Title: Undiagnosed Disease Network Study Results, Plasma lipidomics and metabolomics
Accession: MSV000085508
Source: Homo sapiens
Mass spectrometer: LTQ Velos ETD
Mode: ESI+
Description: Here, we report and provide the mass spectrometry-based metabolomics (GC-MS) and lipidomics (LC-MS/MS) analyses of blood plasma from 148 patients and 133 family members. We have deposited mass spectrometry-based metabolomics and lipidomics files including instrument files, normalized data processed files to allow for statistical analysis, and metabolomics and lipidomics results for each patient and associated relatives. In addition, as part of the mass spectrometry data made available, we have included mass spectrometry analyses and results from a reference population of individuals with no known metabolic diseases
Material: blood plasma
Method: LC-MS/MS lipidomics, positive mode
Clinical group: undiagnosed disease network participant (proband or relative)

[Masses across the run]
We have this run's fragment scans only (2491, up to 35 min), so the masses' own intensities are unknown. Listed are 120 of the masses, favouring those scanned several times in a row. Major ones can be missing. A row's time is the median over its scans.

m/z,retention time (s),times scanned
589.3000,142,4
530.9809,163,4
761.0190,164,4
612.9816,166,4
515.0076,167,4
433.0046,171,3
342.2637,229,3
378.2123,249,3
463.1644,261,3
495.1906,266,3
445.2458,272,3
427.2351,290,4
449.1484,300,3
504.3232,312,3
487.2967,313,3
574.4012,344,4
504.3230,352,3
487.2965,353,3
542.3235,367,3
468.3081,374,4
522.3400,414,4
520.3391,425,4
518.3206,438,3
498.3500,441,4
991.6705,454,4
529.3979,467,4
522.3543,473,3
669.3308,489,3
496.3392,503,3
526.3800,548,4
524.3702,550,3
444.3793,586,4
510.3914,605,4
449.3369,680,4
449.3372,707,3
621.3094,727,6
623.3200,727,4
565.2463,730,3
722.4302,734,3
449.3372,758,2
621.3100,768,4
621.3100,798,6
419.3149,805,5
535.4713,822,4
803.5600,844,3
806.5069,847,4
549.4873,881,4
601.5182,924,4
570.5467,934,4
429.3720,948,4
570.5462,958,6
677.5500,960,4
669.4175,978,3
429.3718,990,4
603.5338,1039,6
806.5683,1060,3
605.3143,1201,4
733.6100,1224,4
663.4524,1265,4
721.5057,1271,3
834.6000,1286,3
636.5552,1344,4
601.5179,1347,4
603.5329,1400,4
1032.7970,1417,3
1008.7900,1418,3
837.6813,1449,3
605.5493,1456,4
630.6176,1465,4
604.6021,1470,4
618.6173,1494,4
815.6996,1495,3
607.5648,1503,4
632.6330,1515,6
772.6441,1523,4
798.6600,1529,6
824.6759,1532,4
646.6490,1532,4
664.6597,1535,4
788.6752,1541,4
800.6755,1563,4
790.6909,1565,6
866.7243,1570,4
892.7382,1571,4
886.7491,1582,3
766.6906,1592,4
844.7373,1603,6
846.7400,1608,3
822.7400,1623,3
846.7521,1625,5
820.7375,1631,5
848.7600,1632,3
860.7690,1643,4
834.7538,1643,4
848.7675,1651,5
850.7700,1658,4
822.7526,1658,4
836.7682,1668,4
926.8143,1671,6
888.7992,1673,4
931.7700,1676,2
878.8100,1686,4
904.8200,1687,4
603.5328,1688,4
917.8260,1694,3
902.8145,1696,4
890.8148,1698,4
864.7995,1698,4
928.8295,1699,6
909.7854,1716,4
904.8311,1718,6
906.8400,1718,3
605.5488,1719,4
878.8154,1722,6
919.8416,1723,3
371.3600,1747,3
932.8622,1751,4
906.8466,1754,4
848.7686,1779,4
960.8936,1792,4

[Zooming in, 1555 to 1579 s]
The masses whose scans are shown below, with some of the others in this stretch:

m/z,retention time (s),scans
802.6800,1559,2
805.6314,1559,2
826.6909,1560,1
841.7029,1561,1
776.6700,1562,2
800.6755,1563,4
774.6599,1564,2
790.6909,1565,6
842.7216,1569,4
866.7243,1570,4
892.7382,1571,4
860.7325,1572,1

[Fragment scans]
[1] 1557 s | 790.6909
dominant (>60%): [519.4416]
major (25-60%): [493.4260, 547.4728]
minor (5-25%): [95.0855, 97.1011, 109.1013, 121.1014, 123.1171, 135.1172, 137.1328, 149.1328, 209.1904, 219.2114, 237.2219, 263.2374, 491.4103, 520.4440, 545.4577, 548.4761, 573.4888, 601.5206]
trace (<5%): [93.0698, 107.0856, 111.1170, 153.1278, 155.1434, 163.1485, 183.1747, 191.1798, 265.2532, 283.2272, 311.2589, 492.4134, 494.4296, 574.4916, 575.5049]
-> [M+NH4]+ of TG 46:3, C49H88O6 (rule-based lipid annotation). Sum composition; the individual chains are not resolved.

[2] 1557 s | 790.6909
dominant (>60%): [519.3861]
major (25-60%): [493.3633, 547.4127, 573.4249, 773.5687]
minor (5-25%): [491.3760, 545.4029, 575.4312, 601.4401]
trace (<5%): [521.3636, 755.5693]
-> Tentative composition C49H92NO6+. This scan alone may not settle the call. Some main peaks are unassigned, so the spectrum may be mixed.

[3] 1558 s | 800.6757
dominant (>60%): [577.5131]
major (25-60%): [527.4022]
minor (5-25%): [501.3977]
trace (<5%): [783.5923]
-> Ion formula C50H90NO6+; adduct and structure open. This scan alone may not settle the call. Some main peaks are unassigned, so the spectrum may be mixed.

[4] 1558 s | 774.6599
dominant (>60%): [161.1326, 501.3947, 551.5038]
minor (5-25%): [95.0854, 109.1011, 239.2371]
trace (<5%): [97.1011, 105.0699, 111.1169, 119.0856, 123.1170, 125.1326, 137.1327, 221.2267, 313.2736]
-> Likely formula C48H84O6 ([M+NH4]+, ion C48H88NO6+). Likely class: Glycerolipids.

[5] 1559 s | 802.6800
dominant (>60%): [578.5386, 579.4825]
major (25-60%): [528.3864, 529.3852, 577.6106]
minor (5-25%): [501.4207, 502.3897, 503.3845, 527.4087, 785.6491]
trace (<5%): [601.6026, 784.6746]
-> Tentative composition C50H90NO6+. What was isolated is the M+2 isotope of that ion.

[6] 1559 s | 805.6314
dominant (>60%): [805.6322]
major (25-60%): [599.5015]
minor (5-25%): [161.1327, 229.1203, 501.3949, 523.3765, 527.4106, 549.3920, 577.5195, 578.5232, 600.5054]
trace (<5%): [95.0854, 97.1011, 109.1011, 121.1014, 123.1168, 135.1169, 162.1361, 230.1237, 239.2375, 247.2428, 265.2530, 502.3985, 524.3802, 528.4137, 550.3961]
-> Tentative composition C50H86NaO6+.

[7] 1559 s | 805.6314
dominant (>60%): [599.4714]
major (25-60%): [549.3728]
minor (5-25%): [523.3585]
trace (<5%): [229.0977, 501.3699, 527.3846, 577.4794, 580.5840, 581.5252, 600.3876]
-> Ion formula C50H86NaO6+; adduct and structure open. Another ion of the same compound would help confirm this.

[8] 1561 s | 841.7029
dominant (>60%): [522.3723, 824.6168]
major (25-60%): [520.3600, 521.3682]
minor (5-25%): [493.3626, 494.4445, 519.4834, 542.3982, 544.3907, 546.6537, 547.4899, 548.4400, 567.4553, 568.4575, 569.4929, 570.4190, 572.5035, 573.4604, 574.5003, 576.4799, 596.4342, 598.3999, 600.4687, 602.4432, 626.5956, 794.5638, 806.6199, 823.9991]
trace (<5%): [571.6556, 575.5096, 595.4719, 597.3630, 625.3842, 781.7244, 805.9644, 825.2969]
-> Tentative composition C52H93N2O6+. Another ion of the same compound would help confirm this.

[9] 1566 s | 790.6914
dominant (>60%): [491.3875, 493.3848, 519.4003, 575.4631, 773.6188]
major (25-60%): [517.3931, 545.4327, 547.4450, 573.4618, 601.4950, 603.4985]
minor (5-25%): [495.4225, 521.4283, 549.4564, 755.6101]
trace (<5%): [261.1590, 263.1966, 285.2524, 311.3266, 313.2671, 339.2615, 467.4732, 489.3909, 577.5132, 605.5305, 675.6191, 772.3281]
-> Tentative composition C49H92NO6+. Some main peaks are unassigned, so the spectrum may be mixed.

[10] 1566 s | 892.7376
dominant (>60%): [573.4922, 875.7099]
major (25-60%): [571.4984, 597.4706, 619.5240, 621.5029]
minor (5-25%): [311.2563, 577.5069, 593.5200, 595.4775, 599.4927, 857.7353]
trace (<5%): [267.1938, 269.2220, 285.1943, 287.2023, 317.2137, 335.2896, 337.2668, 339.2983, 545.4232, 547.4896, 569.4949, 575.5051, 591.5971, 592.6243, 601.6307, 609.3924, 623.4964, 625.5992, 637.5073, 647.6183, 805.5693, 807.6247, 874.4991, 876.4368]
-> Ion formula C57H98NO6+; adduct and structure open. Likely class: Glycerolipids.

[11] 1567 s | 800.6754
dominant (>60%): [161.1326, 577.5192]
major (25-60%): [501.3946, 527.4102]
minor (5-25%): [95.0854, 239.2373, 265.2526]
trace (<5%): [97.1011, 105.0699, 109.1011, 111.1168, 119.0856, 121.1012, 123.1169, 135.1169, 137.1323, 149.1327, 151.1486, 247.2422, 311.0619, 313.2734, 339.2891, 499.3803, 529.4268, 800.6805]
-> Assigned ions: 577.5192 C37H69O4+, 161.1326 C12H17+. Tentative composition C50H90NO6+.

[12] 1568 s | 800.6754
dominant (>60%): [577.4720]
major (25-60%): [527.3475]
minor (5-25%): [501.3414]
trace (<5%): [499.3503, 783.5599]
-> Ion formula C50H90NO6+; adduct and structure open. Likely class: Glycerolipids. This scan alone may not settle the call.

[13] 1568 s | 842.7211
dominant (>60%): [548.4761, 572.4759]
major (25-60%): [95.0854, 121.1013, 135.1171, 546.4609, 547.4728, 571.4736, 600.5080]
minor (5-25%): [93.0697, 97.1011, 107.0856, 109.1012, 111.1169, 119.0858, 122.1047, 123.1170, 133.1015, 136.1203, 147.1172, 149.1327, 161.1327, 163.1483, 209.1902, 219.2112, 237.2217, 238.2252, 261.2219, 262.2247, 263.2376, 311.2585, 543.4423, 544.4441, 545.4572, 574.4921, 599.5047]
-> Assigned product ions: 571.4736 C37H63O4+, 547.4728 C35H63O4+, 121.1013 C9H13+. triacylglycerol; TG 50:5; C53H92O6; [M+NH4]+. Only the total of carbons and double bonds is known.

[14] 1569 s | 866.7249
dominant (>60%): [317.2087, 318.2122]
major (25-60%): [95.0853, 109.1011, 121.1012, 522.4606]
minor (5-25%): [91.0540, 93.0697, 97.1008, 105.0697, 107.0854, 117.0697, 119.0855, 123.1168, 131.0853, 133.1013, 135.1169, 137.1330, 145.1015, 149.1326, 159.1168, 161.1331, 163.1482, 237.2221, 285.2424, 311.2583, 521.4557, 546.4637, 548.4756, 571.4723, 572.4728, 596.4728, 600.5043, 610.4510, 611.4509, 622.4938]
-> Ion formula C55H96NO6+; adduct and structure open. Likely class: Glycerolipids.

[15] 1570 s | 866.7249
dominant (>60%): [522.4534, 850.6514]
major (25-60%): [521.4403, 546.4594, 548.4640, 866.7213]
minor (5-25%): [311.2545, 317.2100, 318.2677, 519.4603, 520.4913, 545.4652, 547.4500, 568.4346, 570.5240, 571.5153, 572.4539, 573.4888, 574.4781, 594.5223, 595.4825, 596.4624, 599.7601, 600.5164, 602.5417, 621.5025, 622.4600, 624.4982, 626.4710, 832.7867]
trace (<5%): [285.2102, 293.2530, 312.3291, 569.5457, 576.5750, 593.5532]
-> Tentative composition C55H96NO6+. This scan alone may not settle the call.

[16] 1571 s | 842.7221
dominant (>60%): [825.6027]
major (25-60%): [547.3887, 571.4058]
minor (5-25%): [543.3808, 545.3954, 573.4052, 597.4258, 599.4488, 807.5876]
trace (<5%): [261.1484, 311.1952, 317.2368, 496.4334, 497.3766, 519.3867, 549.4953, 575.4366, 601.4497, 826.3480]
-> Ion formula C53H96NO6+; adduct and structure open. This scan alone may not settle the call. Some main peaks are unassigned, so the spectrum may be mixed.

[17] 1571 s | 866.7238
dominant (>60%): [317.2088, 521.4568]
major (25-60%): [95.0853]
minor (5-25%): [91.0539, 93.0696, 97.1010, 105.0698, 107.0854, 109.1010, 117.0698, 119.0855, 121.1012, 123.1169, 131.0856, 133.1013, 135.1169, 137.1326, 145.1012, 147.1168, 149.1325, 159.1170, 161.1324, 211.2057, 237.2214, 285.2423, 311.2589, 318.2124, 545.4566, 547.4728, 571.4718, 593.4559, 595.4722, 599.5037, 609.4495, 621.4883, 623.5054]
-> Peaks explained: 521.4568 C33H61O4+, 121.1012 C9H13+, 109.1010 C8H13+, 95.0853 C7H11+. Lipid: TG 52:7 (C55H92O6, [M+NH4]+). Only the total of carbons and double bonds is known.

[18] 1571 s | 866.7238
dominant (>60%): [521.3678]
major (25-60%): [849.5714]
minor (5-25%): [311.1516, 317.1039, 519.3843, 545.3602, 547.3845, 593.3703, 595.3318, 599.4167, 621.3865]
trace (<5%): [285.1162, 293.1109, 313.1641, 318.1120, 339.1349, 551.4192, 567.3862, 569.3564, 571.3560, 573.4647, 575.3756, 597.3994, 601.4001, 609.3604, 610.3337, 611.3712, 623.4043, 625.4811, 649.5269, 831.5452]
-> Tentative composition C55H96NO6+. This scan alone may not settle the call.

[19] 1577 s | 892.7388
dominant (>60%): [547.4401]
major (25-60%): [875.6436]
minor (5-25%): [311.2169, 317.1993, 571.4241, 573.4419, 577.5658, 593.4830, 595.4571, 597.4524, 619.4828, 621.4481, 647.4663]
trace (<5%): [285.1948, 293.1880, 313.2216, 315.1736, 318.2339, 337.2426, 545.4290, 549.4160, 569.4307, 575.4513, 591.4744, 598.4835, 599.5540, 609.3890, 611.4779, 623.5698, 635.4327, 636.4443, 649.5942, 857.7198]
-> Ion formula C57H98NO6+; adduct and structure open. This scan alone may not settle the call.

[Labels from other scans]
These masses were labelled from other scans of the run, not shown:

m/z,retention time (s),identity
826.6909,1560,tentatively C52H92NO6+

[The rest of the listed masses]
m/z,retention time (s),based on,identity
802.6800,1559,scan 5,perhaps an isotope peak of C50H90NO6+
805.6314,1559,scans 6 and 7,tentatively C50H86NaO6+
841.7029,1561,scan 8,tentatively C52H93N2O6+
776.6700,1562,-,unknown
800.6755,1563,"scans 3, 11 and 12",probably C50H90NO6+ (the spectrum may be mixed)
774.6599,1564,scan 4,probably C48H84O6 [M+NH4]+
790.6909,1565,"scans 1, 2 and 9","TG 46:3, C49H88O6 [M+NH4]+"
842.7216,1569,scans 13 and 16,"TG 50:5, C53H92O6 [M+NH4]+"
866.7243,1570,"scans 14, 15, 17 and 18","TG 52:7, C55H92O6 [M+NH4]+"
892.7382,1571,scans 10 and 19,C57H98NO6+
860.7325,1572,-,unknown